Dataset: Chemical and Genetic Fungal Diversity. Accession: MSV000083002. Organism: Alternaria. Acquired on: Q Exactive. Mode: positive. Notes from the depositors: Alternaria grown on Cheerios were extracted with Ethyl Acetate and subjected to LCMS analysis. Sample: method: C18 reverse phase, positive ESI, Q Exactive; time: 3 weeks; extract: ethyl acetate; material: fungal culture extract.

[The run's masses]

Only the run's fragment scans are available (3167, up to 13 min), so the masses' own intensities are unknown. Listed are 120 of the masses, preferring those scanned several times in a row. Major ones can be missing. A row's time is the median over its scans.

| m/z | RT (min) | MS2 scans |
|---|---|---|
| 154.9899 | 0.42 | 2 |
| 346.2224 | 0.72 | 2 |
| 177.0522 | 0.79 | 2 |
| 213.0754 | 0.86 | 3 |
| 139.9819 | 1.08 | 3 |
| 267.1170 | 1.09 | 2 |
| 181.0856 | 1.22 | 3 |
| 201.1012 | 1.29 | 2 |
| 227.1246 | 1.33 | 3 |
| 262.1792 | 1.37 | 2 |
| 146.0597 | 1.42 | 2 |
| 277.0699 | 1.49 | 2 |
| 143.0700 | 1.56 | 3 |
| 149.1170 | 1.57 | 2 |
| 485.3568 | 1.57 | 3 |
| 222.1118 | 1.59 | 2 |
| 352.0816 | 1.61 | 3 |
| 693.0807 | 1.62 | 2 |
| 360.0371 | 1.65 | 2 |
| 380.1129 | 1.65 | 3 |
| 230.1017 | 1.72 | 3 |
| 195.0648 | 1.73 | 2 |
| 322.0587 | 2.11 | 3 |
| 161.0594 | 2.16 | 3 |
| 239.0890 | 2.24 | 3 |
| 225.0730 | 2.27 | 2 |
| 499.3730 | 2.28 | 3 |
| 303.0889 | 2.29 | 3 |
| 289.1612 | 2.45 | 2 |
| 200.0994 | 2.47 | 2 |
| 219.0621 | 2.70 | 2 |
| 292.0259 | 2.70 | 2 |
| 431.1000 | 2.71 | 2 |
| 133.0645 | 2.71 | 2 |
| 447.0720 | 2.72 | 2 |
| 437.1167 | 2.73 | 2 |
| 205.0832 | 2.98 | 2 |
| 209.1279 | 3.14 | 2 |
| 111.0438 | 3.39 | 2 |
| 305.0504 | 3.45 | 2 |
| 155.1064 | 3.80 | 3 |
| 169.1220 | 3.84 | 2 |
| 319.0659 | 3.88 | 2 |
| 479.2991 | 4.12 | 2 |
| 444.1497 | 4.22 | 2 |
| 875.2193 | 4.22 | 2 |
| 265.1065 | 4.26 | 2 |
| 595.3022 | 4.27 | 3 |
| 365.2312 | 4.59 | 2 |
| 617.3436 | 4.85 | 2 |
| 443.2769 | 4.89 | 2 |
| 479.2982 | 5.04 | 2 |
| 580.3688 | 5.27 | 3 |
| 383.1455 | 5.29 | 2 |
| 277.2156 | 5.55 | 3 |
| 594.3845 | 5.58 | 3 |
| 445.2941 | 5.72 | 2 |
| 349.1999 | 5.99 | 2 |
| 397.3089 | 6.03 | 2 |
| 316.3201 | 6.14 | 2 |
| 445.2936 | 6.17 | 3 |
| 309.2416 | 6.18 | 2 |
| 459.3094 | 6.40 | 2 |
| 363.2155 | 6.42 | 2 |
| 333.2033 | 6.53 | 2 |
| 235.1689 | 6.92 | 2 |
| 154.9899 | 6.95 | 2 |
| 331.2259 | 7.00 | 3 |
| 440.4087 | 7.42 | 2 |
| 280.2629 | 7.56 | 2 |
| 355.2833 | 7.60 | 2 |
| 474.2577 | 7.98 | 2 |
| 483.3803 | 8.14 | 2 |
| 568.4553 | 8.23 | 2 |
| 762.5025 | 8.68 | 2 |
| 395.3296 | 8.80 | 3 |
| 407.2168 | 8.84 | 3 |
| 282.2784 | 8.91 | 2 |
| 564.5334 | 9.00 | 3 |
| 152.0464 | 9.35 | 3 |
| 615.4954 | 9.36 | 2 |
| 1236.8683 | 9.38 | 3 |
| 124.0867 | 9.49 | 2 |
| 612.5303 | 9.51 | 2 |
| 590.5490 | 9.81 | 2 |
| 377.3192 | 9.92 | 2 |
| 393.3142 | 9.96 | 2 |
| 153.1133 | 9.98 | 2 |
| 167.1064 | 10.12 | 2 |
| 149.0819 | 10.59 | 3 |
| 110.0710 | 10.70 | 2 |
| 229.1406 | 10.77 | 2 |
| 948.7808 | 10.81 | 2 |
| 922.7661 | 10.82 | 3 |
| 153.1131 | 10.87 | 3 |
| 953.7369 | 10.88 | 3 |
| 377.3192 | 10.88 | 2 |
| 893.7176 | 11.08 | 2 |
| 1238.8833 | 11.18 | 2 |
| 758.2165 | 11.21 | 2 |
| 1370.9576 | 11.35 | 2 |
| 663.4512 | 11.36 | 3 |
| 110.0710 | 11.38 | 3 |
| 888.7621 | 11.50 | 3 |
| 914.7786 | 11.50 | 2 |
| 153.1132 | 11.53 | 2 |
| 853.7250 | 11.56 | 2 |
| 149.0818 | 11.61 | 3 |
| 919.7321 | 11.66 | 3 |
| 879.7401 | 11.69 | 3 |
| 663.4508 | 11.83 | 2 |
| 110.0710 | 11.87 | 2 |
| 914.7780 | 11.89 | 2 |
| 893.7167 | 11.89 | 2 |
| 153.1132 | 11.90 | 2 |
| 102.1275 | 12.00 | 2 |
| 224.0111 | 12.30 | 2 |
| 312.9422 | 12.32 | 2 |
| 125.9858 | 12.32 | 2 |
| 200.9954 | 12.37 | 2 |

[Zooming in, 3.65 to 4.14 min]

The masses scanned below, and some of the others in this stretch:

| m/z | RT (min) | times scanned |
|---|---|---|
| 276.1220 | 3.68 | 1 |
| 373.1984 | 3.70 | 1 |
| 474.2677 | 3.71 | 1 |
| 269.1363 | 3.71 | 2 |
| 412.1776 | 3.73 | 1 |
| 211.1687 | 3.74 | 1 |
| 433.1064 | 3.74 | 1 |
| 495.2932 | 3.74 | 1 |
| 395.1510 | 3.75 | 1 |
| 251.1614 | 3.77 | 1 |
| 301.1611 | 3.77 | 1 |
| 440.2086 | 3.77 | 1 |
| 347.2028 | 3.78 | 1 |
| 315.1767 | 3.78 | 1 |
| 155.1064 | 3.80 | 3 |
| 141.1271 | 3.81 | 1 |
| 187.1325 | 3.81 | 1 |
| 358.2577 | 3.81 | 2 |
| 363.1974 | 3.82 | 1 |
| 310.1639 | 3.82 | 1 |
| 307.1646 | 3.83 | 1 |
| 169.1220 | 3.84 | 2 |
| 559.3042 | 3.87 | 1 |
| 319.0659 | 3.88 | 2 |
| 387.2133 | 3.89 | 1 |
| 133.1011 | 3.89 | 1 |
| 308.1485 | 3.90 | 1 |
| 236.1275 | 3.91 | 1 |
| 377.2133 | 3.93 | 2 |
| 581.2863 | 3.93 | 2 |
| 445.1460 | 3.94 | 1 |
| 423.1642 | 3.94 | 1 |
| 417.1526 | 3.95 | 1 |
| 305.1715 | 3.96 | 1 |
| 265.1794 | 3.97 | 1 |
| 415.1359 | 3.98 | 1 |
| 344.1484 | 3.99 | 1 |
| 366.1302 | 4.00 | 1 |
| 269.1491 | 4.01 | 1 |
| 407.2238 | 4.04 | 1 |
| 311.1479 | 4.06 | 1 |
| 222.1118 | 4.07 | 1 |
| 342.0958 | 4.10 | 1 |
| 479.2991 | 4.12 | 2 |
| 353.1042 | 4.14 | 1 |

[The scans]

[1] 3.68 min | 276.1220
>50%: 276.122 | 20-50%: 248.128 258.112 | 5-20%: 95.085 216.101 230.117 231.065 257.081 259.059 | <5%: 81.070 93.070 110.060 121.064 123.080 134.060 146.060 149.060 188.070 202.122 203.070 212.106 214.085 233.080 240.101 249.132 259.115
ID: Peaks explained: 258.112 C15H16NO3+, 248.128 C14H18NO3+, 230.117 C14H16NO2+, 95.085 C7H11+. C15H18NO4+; most likely C15H17NO4 as [M+H]+. No structure assigned.

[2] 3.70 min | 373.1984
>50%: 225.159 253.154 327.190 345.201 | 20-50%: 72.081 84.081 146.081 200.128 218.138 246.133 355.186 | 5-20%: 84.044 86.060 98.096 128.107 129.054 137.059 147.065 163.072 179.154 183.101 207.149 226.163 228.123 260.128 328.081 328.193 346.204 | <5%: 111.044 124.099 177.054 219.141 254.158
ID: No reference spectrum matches. No confident formula. Fragments with one fitting formula: 146.081 C6H12NO3+, 98.096 C6H12N+, 86.060 C4H8NO+, 84.081 C5H10N+, 72.081 C4H10N+. Often a marker: 84.081 (lysine or pipecolate immonium); isomers are possible.

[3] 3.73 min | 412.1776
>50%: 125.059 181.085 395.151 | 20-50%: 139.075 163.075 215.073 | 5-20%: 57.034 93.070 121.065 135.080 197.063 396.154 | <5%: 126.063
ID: Assigned product ions: 395.151 C20H27O6S+, 215.073 C10H15O3S+, 181.085 C10H13O3+, 163.075 C10H11O2+, 139.075 C8H11O2+, 125.059 C7H9O2+. C20H30NO6S+; most likely C20H26O6S as [M+NH4]+. No structure assigned.

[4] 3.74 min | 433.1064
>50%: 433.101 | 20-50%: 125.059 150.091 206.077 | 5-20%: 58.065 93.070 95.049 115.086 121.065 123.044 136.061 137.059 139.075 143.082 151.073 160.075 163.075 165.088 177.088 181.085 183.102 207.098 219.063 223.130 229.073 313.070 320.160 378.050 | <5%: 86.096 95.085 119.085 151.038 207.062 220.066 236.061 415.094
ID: Appears at about the same time as scan 3, and the two masses fit one molecule, C20H26O6S, as [M+NH4]+ there and [M+K]+ here. Without that clue: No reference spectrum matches. No confident formula. Fragments with one fitting formula: 150.091 C9H12NO+, 143.082 C6H11N2O2+, 137.059 C8H9O2+, 125.059 C7H9O2+, 123.044 C7H7O2+.

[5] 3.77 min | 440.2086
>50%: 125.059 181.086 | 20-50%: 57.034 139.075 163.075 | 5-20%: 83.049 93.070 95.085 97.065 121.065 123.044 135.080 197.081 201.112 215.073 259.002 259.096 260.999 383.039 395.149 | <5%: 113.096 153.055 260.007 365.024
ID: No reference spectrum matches. Ranked ion formulas (unconfirmed): C22H34NO6S+, score 0.70. If C22H34NO6S+: assigned product ions: 181.086 C10H13O3+, 163.075 C10H11O2+, 125.059 C7H9O2+.

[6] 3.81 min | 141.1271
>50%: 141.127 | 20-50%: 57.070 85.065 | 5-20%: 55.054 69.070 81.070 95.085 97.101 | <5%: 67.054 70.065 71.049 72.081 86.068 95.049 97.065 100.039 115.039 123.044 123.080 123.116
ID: Assigned product ions: 95.085 C7H11+, 85.065 C5H9O+, 57.070 C4H9+, 55.054 C4H7+. Composition C9H17O+; not identified further.

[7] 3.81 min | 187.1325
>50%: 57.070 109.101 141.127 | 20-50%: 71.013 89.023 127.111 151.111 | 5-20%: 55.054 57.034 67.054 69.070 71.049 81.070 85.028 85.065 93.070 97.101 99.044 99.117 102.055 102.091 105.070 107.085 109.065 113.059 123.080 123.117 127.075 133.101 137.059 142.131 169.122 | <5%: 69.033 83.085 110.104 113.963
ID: Fragment formulas: 141.127 C9H17O+, 57.070 C4H9+. C10H19O3+; most likely C10H18O3 as [M+H]+. No structure assigned.

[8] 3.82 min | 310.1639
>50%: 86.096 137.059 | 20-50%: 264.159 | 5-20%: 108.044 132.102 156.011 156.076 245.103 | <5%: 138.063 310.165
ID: Assigned product ions: 137.059 C8H9O2+, 86.096 C5H12N+. Tentative composition C16H24NO5+. Class: Carboxylic acids and derivatives.

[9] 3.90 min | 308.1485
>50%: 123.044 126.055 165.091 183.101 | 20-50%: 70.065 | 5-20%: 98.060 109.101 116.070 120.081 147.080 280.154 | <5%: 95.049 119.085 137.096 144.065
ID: Assigned product ions: 165.091 C10H13O2+, 123.044 C7H7O2+. Composition C16H22NO5+; not identified further.

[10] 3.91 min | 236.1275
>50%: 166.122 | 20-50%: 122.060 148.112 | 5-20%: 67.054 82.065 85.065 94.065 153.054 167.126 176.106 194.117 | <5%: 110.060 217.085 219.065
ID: Fragments: 194.117 C11H16NO2+, 166.122 C10H16NO+, 153.054 C8H9O3+, 148.112 C10H14N+, 122.060 C7H8NO+, 85.065 C5H9O+. Composition C13H18NO3+; not identified further.

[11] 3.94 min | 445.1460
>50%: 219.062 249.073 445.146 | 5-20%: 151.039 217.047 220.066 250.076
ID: Assigned product ions: 249.073 C11H14NaO5+, 219.062 C10H12NaO4+, 217.047 C10H10NaO4+, 151.039 C8H7O3+. C21H26NaO9+; most likely C21H26O9 as [M+Na]+. No structure assigned.

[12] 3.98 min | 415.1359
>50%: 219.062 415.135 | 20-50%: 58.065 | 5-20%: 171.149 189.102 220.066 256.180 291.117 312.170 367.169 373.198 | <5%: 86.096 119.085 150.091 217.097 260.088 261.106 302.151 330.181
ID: Assigned ions: 219.062 C10H12NaO4+, 119.085 C9H11+. Composition C20H24NaO8+; not identified further.

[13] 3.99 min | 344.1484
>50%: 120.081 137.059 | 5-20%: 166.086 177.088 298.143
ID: Fragments: 137.059 C8H9O2+, 120.081 C8H10N+. C19H22NO5+; most likely C19H21NO5 as [M+H]+. No structure assigned. Class: Carboxylic acids and derivatives.

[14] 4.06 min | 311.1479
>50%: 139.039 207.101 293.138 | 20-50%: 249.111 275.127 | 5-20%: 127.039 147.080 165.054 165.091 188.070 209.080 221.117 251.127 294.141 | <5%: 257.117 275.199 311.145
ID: Assigned product ions: 293.138 C16H21O5+, 207.101 C12H15O3+. C16H23O6+; most likely C16H22O6 as [M+H]+. No structure assigned.
Candidates for C16H22O6 [M+H]+, with the chance of each: 0.09 O=C(O)CCCCCCCCC(=O)c1c(O)cc(O)cc1O (in silico); 0.03 Cc1cc(O)c(C(=O)CCCCCCCCC(=O)O)c(=O)o1 (in silico); 0.88 other

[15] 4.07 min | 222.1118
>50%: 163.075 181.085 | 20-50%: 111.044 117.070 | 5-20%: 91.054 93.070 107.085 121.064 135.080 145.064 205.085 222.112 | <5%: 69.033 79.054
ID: Composition C12H16NO3+; not identified further. This scan alone may not settle the call.

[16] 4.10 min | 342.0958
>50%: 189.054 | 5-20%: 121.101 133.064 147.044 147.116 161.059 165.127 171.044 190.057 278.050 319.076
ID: Assigned ions: 189.054 C11H9O3+, 161.059 C10H9O2+, 147.044 C9H7O2+. Composition C18H16NO6+; not identified further. Class: Benzene and substituted derivatives.

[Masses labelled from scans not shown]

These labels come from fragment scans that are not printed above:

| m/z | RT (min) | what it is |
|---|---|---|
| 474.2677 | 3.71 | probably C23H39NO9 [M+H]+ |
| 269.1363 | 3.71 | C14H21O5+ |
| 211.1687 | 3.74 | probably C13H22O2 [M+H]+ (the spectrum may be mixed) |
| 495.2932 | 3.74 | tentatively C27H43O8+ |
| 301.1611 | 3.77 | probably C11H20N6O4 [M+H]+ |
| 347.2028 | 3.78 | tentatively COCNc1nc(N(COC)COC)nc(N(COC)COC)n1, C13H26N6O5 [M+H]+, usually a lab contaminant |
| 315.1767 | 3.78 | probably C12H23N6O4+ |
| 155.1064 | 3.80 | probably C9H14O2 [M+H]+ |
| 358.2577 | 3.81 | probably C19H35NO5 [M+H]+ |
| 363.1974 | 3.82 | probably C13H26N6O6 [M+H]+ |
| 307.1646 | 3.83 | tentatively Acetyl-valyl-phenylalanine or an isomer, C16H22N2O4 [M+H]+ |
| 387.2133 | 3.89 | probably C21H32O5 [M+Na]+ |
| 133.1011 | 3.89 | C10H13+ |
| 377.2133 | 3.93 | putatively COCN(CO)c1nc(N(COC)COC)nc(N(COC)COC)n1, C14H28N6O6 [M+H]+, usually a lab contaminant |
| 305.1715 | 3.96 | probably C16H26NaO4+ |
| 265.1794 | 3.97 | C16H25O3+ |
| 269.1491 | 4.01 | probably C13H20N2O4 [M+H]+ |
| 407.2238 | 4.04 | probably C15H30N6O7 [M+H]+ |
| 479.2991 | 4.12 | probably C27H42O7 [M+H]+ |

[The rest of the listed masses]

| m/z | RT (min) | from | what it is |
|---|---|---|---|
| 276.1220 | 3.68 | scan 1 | probably C15H17NO4 [M+H]+ |
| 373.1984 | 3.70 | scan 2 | no label |
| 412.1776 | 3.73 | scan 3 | probably C20H26O6S [M+NH4]+ |
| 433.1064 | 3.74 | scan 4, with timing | probably [M+K]+ of the molecule that gives 412.1776 (C20H26O6S) |
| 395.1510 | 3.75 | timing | probably [M+H]+ of the molecule that gives 412.1776 (C20H26O6S) |
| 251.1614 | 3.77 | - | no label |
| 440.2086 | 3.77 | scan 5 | no label |
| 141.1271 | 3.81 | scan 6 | C9H17O+ |
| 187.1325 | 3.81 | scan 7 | probably C10H18O3 [M+H]+ |
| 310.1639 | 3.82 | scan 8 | tentatively C16H24NO5+ |
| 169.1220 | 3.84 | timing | probably [M+H-H2O]+ of the molecule that gives 187.1325 (C10H18O3) |
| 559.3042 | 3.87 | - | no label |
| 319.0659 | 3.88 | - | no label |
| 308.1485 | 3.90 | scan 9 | C16H22NO5+ |
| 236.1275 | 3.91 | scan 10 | C13H18NO3+ |
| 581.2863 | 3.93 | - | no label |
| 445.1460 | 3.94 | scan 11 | probably C21H26O9 [M+Na]+ |
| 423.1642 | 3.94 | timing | probably [M+H]+ of the molecule that gives 445.1460 (C21H26O9) |
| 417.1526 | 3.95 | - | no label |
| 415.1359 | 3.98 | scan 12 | C20H24NaO8+ |
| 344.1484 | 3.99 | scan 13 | probably C19H21NO5 [M+H]+ |
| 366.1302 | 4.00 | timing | probably [M+Na]+ of the molecule that gives 344.1484 (C19H21NO5) |
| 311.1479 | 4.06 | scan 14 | probably C16H22O6 [M+H]+ |
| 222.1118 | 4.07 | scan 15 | probably C12H16NO3+ |
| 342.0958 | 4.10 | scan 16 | C18H16NO6+ |
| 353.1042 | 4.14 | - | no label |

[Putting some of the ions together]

- At 3.73 min, 3 masses probably come from one molecule, C20H26O6S: 412.1776 [M+NH4]+, 395.1510 [M+H]+ and 433.1064 [M+K]+.
- At 3.81 min, 2 masses probably come from one molecule, C10H18O3: 187.1325 [M+H]+ and 169.1220 [M+H-H2O]+.
- At 3.94 min, 2 masses probably come from one molecule, C21H26O9: 445.1460 [M+Na]+ and 423.1642 [M+H]+.
- At 3.99 min, 2 masses probably come from one molecule, C19H21NO5: 344.1484 [M+H]+ and 366.1302 [M+Na]+.